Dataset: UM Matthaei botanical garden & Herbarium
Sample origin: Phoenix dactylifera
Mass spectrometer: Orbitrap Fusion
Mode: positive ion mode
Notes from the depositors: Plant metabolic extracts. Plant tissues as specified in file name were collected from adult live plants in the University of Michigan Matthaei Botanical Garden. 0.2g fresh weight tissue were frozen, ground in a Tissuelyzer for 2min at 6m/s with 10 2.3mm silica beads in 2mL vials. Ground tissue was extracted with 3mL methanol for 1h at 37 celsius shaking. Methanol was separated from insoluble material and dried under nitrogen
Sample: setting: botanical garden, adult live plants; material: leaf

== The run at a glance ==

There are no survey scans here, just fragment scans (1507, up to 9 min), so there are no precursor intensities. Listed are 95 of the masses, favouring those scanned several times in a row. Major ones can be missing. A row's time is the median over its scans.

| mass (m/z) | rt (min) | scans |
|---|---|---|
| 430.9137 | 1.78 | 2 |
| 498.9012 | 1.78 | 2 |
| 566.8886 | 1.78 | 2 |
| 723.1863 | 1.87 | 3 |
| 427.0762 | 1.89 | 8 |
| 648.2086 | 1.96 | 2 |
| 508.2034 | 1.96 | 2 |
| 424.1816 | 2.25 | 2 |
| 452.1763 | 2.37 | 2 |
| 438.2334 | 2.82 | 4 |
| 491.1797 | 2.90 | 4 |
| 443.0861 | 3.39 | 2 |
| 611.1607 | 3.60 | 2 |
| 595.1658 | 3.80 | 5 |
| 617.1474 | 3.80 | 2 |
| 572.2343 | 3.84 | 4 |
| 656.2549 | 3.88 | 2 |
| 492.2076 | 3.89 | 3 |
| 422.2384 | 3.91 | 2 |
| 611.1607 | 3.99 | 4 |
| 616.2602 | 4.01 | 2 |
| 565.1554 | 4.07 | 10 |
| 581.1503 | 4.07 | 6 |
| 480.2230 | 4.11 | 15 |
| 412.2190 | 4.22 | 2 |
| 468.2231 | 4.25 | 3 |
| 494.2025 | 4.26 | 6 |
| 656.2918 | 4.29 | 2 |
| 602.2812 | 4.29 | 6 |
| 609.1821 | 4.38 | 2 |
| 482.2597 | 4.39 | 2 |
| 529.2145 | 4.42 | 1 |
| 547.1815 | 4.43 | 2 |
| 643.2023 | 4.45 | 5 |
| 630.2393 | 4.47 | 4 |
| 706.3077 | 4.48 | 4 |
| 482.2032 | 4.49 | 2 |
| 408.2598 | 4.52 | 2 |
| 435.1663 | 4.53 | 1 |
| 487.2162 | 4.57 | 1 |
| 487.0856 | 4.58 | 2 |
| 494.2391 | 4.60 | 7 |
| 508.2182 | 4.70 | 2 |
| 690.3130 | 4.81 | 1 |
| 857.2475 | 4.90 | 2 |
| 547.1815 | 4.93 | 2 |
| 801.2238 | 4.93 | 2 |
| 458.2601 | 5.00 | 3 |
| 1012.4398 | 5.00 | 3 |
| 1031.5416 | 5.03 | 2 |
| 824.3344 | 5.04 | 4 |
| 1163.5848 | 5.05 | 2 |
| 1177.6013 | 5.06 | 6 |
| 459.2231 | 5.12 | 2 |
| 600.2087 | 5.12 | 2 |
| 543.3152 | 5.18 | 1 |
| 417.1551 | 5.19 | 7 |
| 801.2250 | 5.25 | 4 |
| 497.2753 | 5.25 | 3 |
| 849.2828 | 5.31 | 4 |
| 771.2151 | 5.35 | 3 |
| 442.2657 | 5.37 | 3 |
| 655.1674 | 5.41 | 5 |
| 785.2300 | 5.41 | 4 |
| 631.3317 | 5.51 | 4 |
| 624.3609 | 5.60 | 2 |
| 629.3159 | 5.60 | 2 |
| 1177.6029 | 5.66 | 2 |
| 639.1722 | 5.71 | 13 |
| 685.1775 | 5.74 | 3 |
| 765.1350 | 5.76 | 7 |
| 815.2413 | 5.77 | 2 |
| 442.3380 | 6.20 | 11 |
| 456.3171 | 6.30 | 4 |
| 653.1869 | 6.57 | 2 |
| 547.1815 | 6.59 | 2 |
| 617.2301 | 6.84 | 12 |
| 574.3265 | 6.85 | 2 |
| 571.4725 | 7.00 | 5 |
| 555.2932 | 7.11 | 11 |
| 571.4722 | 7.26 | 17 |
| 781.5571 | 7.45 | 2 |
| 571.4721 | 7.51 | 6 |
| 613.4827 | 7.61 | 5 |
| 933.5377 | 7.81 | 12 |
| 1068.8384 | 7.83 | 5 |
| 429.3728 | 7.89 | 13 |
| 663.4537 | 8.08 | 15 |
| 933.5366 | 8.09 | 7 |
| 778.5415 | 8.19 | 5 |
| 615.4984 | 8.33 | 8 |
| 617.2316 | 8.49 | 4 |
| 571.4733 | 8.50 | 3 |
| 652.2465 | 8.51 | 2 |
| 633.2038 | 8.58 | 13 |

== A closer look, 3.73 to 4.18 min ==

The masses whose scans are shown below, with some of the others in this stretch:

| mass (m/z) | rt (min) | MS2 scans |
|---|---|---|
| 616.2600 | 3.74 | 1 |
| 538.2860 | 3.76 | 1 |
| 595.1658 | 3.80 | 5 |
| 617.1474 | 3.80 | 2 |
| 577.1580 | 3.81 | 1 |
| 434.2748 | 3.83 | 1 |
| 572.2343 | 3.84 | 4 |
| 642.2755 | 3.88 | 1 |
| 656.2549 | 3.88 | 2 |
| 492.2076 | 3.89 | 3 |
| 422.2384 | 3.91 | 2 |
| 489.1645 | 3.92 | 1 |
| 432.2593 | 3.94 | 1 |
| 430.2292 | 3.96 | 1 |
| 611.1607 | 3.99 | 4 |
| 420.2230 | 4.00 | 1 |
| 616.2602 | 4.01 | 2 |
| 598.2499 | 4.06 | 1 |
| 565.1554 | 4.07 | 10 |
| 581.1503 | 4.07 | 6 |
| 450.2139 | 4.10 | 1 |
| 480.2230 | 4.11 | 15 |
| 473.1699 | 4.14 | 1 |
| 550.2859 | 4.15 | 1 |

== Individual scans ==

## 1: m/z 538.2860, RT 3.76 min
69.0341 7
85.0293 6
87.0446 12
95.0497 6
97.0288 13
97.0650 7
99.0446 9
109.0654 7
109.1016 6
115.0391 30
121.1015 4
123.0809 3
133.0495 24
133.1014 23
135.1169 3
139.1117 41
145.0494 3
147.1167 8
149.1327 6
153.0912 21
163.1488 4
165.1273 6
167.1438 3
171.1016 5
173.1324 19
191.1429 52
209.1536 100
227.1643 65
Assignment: C24H44NO12+; most likely C24H40O12 as [M+NH4]+. No structure assigned. Confidence 0.98.
Peak formulas, by exact mass:
227.1643 C13H23O3+
209.1536 C13H21O2+
191.1429 C13H19O+
173.1324 C13H17+
171.1016 C9H15O3+
165.1273 C11H17O+
153.0912 C9H13O2+
149.1327 C11H17+
147.1167 C11H15+
139.1117 C9H15O+
133.1014 C10H13+
133.0495 C5H9O4+
115.0391 C5H7O3+
109.1016 C8H13+
109.0654 C7H9O+
99.0446 C5H7O2+
97.0650 C6H9O+
97.0288 C5H5O2+
95.0497 C6H7O+
87.0446 C4H7O2+
85.0293 C4H5O2+
69.0341 C4H5O+

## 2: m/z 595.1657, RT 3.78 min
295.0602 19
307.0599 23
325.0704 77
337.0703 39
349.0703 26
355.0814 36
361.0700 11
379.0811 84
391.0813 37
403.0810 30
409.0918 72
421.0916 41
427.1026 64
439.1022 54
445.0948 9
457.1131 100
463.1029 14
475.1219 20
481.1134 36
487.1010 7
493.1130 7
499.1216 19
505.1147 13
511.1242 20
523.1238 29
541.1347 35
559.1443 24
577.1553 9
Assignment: Vicenin 2, C27H30O15, [M+H]+, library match (level 2). SMILES O=c1cc(-c2ccc(O)cc2)oc2c(C3OC(CO)C(O)C(O)C3O)c(O)c(C3OC(CO)C(O)C(O)C3O)c(O)c12 Isomers are not excluded.
Peak formulas, by exact mass:
559.1443 C27H27O13+ loss of 2 H2O
541.1347 C27H25O12+ loss of 3 H2O
523.1238 C27H23O11+
511.1242 C26H23O11+
505.1147 C27H21O10+
499.1216 C25H23O11+
493.1130 C26H21O10+
481.1134 C25H21O10+
463.1029 C25H19O9+
457.1131 C23H21O10+
427.1026 C22H19O9+
355.0814 C19H15O7+
337.0703 C19H13O6+
325.0704 C18H13O6+
307.0599 C18H11O5+
295.0602 C17H11O5+

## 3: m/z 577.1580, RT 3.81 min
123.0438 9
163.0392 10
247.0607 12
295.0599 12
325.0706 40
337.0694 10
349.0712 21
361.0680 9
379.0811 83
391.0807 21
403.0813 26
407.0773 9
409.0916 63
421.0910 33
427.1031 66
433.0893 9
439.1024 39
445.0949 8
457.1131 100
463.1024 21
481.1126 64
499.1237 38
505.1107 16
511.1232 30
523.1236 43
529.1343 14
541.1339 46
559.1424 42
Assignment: Ion formula C27H29O14+; adduct and structure open. Confidence 1.00.
Peak formulas, by exact mass:
559.1424 C27H27O13+ loss of H2O
541.1339 C27H25O12+ loss of 2 H2O
529.1343 C26H25O12+ loss of CH4O2
523.1236 C27H23O11+ loss of 3 H2O
511.1232 C26H23O11+
499.1237 C25H23O11+ loss of C2H6O3
481.1126 C25H21O10+
463.1024 C25H19O9+
457.1131 C23H21O10+
439.1024 C23H19O9+
427.1031 C22H19O9+
409.0916 C22H17O8+
379.0811 C21H15O7+
349.0712 C20H13O6+
337.0694 C19H13O6+
325.0706 C18H13O6+
295.0599 C17H11O5+
247.0607 C13H11O5+
163.0392 C9H7O3+
123.0438 C7H7O2+

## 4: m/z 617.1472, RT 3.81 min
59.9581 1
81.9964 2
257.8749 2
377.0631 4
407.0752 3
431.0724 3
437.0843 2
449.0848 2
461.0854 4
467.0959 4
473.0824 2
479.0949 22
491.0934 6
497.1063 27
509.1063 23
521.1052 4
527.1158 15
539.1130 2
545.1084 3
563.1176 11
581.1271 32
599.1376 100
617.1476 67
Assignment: Comes out with scan 2, and the two masses fit one molecule, C27H30O15, as [M+H]+ there and [M+Na]+ here. [M+Na]+ of C27H30O15, probably Vicenin 2, O=c1cc(-c2ccc(O)cc2)oc2c(C3OC(CO)C(O)C(O)C3O)c(O)c(C3OC(CO)C(O)C(O)C3O)c(O)c12. Confidence 0.83. Likely class: Flavonoids.
Peak formulas, by exact mass:
617.1476 C27H30NaO15+ (precursor)
599.1376 C27H28NaO14+ loss of H2O
527.1158 C24H24NaO12+ loss of C3H6O3
479.0949 C23H20NaO10+
377.0631 C19H14NaO7+
Structure candidates for C27H30O15 [M+Na]+, most likely first:
Vicenin 2, O=c1cc(-c2ccc(O)cc2)oc2c(C3OC(CO)C(O)C(O)C3O)c(O)c(C3OC(CO)C(O)C(O)C3O)c(O)c12: 0.83
O=c1c(-c2ccc(O)cc2)coc2c(C3OC(CO)C(O)C(O)C3O)c(O)c(C3OC(CO)C(O)C(O)C3O)c(O)c12: 0.04
something else: 0.13

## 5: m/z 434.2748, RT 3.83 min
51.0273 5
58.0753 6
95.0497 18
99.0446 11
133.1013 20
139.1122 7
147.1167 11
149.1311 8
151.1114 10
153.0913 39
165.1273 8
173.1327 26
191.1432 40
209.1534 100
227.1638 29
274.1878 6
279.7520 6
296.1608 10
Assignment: C21H40NO8+; most likely C21H36O8 as [M+NH4]+. No structure assigned. Confidence 0.93.
Peak formulas, by exact mass:
227.1638 C13H23O3+
209.1534 C13H21O2+
191.1432 C13H19O+
173.1327 C13H17+
165.1273 C11H17O+
153.0913 C9H13O2+
151.1114 C10H15O+
147.1167 C11H15+
139.1122 C9H15O+
133.1013 C10H13+
99.0446 C5H7O2+
95.0497 C6H7O+

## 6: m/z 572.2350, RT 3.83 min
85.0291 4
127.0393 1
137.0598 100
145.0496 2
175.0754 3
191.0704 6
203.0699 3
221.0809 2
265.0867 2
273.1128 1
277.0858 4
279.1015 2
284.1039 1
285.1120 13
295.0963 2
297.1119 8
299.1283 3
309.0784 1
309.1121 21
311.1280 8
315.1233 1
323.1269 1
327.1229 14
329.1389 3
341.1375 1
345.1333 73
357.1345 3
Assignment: C26H38NO13+; most likely C26H34O13 as [M+NH4]+. No structure assigned. Confidence 0.98.
Peak formulas, by exact mass:
345.1333 C19H21O6+
311.1280 C19H19O4+
309.1121 C19H17O4+
297.1119 C18H17O4+
285.1120 C17H17O4+
191.0704 C11H11O3+
137.0598 C8H9O2+
Structure candidates for C26H34O13 [M+NH4]+, most likely first:
COc1cc(C2OCC(O)(Cc3ccc(OC4OC(CO)C(O)C(O)C4O)c(OC)c3)C2(O)CO)ccc1O: 0.06
COc1cc(CC2(O)COC(c3ccc(OC4OC(CO)C(O)C(O)C4O)c(OC)c3)C2(O)CO)ccc1O: 0.04
something else: 0.90

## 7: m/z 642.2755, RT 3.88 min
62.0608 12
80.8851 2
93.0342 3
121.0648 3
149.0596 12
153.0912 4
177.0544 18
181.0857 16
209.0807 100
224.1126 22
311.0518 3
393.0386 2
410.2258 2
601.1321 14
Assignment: Ion formula C30H44NO14+; adduct and structure open. Confidence 0.95.
Peak formulas, by exact mass:
224.1126 C8H18NO6+
209.0807 C11H13O4+
181.0857 C10H13O3+
177.0544 C10H9O3+
153.0912 C9H13O2+
149.0596 C9H9O2+

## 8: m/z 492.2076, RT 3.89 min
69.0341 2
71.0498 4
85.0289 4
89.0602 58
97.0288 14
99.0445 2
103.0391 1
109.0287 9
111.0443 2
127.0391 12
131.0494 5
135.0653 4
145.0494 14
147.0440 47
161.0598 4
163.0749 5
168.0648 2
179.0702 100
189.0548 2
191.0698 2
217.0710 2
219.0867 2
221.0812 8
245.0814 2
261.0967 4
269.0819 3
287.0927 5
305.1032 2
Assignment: C21H34NO12+; most likely C21H30O12 as [M+NH4]+. No structure assigned. Confidence 0.97.
Peak formulas, by exact mass:
261.0967 C11H17O7+
221.0812 C12H13O4+
179.0702 C10H11O3+
163.0749 C10H11O2+
147.0440 C9H7O2+
145.0494 C6H9O4+
135.0653 C5H11O4+
131.0494 C9H7O+
127.0391 C6H7O3+
109.0287 C6H5O2+
97.0288 C5H5O2+
89.0602 C4H9O2+
85.0289 C4H5O2+
71.0498 C4H7O+

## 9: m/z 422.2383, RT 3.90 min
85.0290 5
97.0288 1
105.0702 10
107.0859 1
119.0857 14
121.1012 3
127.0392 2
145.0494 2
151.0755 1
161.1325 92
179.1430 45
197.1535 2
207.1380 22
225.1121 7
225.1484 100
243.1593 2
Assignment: C19H36NO9+; most likely C19H32O9 as [M+NH4]+. No structure assigned. Confidence 0.99.
Peak formulas, by exact mass:
225.1484 C13H21O3+
225.1121 C12H17O4+
207.1380 C13H19O2+
179.1430 C12H19O+
161.1325 C12H17+
119.0857 C9H11+
105.0702 C8H9+
85.0290 C4H5O2+

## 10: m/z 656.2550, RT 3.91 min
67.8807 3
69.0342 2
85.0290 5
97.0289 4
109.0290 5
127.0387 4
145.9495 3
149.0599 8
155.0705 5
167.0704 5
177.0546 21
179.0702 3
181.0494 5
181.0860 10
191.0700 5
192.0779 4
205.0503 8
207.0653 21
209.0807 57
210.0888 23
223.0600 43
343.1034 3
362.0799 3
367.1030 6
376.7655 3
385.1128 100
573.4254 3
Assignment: C30H42NO15+; most likely C30H38O15 as [M+NH4]+. No structure assigned. Confidence 0.81.
Peak formulas, by exact mass:
385.1128 C17H21O10+
367.1030 C17H19O9+
223.0600 C11H11O5+
210.0888 C11H14O4+•
209.0807 C11H13O4+
207.0653 C11H11O4+
205.0503 C11H9O4+
191.0700 C11H11O3+
181.0860 C10H13O3+
181.0494 C9H9O4+
177.0546 C10H9O3+
167.0704 C9H11O3+
155.0705 C8H11O3+
149.0599 C9H9O2+
109.0290 C6H5O2+
97.0289 C5H5O2+
85.0290 C4H5O2+

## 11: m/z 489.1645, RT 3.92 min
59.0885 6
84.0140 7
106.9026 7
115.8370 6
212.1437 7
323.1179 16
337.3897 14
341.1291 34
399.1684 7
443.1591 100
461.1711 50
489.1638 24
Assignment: Precursor loses CO to 461.1711, CH2O2 to 443.1591. Formula candidates: C27H25N2O7+ 0.54. The first would be C27H24N2O7 as [M+H]+. Assuming C27H25N2O7+: fragment formulas: 461.1711 C26H25N2O6+, 443.1591 C26H23N2O5+, 341.1291 C22H17N2O2+, 323.1179 C22H15N2O+, 212.1437 C15H18N+.

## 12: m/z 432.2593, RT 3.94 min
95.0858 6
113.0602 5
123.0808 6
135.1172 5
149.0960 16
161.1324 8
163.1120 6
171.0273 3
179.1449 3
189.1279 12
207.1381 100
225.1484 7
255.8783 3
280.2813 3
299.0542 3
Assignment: C21H38NO8+; most likely C21H34O8 as [M+NH4]+. No structure assigned. Confidence 0.94.
Peak formulas, by exact mass:
225.1484 C13H21O3+
207.1381 C13H19O2+
189.1279 C13H17O+
163.1120 C11H15O+
161.1324 C12H17+
149.0960 C10H13O+
135.1172 C10H15+
123.0808 C8H11O+
113.0602 C6H9O2+
95.0858 C7H11+

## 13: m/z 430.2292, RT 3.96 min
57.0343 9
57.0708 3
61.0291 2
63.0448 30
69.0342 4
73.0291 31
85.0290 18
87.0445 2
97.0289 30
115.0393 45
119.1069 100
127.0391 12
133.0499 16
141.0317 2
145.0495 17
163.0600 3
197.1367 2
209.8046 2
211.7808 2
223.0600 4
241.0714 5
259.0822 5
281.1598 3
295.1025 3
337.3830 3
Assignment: C17H36NO11+; most likely C17H32O11 as [M+NH4]+. No structure assigned. Confidence 0.95.
Peak formulas, by exact mass:
145.0495 C6H9O4+
133.0499 C5H9O4+
127.0391 C6H7O3+
119.1069 C6H15O2+
115.0393 C5H7O3+
97.0289 C5H5O2+
85.0290 C4H5O2+
73.0291 C3H5O2+
63.0448 C2H7O2+
57.0343 C3H5O+

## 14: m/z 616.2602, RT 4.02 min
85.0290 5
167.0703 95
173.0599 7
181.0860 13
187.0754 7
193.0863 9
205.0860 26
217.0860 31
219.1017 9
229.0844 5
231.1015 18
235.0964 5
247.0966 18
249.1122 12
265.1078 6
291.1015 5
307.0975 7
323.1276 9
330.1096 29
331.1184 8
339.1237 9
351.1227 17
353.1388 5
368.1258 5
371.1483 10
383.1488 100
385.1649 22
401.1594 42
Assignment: C28H42NO14+; most likely C28H38O14 as [M+NH4]+. No structure assigned. Confidence 0.99.
Peak formulas, by exact mass:
331.1184 C18H19O6+
330.1096 C18H18O6+•
323.1276 C20H19O4+
307.0975 C19H15O4+
291.1015 C19H15O3+
265.1078 C14H17O5+
249.1122 C14H17O4+
247.0966 C14H15O4+
235.0964 C13H15O4+
231.1015 C14H15O3+
219.1017 C13H15O3+
217.0860 C13H13O3+
205.0860 C12H13O3+
193.0863 C11H13O3+
187.0754 C12H11O2+
181.0860 C10H13O3+
173.0599 C11H9O2+
167.0703 C9H11O3+
85.0290 C4H5O2+

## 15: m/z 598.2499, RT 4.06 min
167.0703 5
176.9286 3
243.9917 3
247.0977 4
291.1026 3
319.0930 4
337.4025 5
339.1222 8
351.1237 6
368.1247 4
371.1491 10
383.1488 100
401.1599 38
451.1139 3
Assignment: C28H40NO13+; most likely C28H36O13 as [M+NH4]+. No structure assigned. Some main peaks are unassigned, so the spectrum may be mixed.

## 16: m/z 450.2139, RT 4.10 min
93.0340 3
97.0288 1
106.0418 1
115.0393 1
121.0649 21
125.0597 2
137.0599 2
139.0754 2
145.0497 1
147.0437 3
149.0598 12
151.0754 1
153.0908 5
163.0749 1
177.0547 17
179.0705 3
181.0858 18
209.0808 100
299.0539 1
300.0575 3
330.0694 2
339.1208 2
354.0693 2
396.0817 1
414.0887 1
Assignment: C23H32NO8+; most likely C23H28O8 as [M+NH4]+. No structure assigned. Confidence 0.97.
Peak formulas, by exact mass:
209.0808 C11H13O4+
181.0858 C10H13O3+
177.0547 C10H9O3+
153.0908 C9H13O2+
149.0598 C9H9O2+
121.0649 C8H9O+

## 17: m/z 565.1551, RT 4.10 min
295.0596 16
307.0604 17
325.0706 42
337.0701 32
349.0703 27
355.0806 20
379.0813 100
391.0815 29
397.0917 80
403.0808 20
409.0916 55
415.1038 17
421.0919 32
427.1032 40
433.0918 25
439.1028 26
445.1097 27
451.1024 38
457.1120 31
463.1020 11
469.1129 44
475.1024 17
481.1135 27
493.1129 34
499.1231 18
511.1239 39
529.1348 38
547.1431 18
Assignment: Ion formula C26H29O14+; adduct and structure open. Confidence 1.00.
Peak formulas, by exact mass:
547.1431 C26H27O13+ loss of H2O
529.1348 C26H25O12+ loss of 2 H2O
511.1239 C26H23O11+ loss of 3 H2O
499.1231 C25H23O11+
493.1129 C26H21O10+
481.1135 C25H21O10+
475.1024 C26H19O9+
469.1129 C24H21O10+
463.1020 C25H19O9+
457.1120 C23H21O10+
451.1024 C24H19O9+
439.1028 C23H19O9+
433.0918 C24H17O8+
427.1032 C22H19O9+
421.0919 C23H17O8+
415.1038 C21H19O9+
403.0808 C23H15O7+
397.0917 C21H17O8+
355.0806 C19H15O7+
337.0701 C19H13O6+
325.0706 C18H13O6+
307.0604 C18H11O5+
295.0596 C17H11O5+

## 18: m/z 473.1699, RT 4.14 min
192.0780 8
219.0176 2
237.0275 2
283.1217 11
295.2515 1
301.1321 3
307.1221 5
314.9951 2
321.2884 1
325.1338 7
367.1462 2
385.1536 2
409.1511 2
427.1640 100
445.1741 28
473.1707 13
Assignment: Precursor loses CO to 445.1741, CH2O2 to 427.1640. Formula candidates: C27H25N2O6+ 0.66. The first would be C27H24N2O6 as [M+H]+. Assuming C27H25N2O6+: fragments: 445.1741 C26H25N2O5+, 427.1640 C26H23N2O4+, 325.1338 C22H17N2O+, 307.1221 C22H15N2+.

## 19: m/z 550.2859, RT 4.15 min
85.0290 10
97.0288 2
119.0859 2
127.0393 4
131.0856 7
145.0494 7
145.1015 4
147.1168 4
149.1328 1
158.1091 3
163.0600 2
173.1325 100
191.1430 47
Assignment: C25H44NO12+; most likely C25H40O12 as [M+NH4]+. No structure assigned. Confidence 0.77.
Peak formulas, by exact mass:
191.1430 C13H19O+
173.1325 C13H17+
147.1168 C11H15+
145.0494 C6H9O4+
131.0856 C10H11+
85.0290 C4H5O2+

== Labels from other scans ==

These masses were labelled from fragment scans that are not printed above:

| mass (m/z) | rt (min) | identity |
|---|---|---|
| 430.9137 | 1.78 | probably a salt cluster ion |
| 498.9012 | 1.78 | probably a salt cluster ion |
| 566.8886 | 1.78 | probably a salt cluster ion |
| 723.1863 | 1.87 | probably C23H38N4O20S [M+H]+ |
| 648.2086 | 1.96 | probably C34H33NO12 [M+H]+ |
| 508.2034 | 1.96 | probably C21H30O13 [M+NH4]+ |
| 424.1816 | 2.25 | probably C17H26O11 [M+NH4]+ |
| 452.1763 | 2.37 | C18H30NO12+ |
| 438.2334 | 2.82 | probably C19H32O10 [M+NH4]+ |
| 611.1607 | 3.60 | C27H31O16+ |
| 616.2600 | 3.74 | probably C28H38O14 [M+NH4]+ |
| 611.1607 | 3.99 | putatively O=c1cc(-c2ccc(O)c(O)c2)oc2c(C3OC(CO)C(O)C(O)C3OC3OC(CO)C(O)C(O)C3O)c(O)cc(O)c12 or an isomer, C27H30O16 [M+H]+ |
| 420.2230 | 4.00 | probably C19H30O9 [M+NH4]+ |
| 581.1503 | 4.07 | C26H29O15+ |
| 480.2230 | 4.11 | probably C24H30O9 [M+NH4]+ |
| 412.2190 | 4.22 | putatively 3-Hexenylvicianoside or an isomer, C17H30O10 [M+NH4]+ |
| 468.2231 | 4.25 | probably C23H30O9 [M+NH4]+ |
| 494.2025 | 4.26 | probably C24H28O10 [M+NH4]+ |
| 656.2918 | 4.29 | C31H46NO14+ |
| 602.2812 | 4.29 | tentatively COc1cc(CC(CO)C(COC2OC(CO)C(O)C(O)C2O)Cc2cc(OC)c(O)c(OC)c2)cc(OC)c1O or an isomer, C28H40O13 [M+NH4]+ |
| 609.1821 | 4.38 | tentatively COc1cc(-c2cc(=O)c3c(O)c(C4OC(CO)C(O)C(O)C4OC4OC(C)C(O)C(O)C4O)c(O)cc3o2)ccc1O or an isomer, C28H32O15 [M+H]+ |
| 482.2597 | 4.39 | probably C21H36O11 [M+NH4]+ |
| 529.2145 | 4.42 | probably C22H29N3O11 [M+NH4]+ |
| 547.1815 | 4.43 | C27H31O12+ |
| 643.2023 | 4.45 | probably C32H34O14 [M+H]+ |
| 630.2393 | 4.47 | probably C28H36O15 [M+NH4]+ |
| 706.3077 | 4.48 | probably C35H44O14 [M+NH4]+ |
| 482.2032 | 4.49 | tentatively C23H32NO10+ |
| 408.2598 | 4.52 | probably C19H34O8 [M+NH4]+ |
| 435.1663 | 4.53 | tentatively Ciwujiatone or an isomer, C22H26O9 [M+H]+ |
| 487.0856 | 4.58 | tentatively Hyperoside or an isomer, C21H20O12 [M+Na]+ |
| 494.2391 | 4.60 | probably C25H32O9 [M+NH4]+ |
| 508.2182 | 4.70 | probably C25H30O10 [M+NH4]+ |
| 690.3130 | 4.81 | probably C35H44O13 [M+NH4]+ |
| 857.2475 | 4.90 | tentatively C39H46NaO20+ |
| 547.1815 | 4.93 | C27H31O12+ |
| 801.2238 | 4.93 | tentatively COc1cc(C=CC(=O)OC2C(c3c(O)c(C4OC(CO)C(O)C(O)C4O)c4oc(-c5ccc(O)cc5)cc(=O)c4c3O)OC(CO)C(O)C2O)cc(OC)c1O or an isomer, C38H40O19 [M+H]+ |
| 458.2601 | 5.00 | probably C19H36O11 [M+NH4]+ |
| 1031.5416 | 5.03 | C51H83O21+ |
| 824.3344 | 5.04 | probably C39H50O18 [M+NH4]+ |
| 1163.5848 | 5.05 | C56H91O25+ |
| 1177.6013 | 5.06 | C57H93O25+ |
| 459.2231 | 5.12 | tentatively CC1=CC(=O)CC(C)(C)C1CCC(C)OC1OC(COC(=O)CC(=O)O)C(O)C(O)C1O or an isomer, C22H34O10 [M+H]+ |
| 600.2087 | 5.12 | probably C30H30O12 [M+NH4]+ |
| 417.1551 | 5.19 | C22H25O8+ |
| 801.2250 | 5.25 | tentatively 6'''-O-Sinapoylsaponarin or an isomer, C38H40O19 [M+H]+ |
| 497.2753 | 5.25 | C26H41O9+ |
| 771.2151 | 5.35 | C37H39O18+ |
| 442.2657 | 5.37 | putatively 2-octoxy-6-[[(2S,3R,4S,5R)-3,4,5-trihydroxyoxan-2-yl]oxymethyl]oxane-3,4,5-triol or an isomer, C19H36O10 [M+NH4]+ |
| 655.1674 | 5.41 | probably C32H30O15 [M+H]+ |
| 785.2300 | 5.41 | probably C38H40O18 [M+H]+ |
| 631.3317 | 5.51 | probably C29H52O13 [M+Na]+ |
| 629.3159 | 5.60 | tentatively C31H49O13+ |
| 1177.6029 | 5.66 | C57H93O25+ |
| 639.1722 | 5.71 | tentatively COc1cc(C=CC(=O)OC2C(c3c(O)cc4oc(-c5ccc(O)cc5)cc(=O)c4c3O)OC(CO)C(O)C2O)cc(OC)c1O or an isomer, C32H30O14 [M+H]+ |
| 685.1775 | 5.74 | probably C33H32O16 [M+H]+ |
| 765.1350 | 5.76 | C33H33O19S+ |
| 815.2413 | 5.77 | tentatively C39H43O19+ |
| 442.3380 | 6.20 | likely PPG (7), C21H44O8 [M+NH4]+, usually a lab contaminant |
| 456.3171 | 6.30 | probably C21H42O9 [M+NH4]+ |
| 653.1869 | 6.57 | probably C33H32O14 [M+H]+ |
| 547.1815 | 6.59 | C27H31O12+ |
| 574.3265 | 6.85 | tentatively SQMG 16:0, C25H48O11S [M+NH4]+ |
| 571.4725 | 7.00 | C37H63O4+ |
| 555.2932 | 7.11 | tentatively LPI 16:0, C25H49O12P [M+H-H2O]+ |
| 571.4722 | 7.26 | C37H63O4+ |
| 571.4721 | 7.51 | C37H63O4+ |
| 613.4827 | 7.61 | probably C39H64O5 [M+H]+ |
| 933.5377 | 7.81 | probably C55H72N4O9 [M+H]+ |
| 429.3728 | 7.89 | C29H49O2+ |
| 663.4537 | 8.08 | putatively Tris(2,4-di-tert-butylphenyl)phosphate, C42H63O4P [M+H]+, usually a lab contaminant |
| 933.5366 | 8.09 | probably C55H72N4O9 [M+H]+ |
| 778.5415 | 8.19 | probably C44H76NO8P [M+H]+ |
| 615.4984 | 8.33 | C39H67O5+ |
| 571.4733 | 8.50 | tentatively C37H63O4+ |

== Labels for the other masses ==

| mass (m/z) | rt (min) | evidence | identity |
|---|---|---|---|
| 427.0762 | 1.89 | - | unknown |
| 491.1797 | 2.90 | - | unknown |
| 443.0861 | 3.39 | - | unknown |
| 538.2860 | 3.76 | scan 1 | probably C24H40O12 [M+NH4]+ |
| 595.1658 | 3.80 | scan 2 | putatively Vicenin 2, C27H30O15 [M+H]+ |
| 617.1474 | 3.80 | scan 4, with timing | probably [M+Na]+ of the molecule that gives 595.1658 (putatively Vicenin 2) |
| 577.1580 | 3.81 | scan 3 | C27H29O14+ |
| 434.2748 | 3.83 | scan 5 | probably C21H36O8 [M+NH4]+ |
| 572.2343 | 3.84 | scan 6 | probably C26H34O13 [M+NH4]+ |
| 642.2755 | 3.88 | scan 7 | C30H44NO14+ |
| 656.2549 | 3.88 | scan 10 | probably C30H38O15 [M+NH4]+ |
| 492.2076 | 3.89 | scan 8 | probably C21H30O12 [M+NH4]+ |
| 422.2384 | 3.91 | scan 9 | probably C19H32O9 [M+NH4]+ |
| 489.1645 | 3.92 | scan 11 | unknown |
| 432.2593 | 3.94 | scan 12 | probably C21H34O8 [M+NH4]+ |
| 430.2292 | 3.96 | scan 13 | probably C17H32O11 [M+NH4]+ |
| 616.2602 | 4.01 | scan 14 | probably C28H38O14 [M+NH4]+ |
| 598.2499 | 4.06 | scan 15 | probably C28H36O13 [M+NH4]+ (the spectrum may be mixed) |
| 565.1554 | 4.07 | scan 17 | C26H29O14+ |
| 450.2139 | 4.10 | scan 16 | probably C23H28O8 [M+NH4]+ |
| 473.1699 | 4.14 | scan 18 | unknown |
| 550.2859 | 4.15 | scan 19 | probably C25H40O12 [M+NH4]+ |
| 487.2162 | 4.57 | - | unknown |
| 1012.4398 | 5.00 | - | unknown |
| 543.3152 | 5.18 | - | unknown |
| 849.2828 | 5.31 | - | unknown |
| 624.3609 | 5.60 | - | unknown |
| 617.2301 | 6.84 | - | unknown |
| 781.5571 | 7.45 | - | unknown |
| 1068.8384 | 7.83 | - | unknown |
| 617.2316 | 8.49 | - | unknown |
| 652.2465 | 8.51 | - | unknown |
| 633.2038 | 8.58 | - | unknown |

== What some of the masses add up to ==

- At 3.80 min, 2 masses probably come from one molecule, putatively Vicenin 2 (C27H30O15): 595.1658 [M+H]+ and 617.1474 [M+Na]+.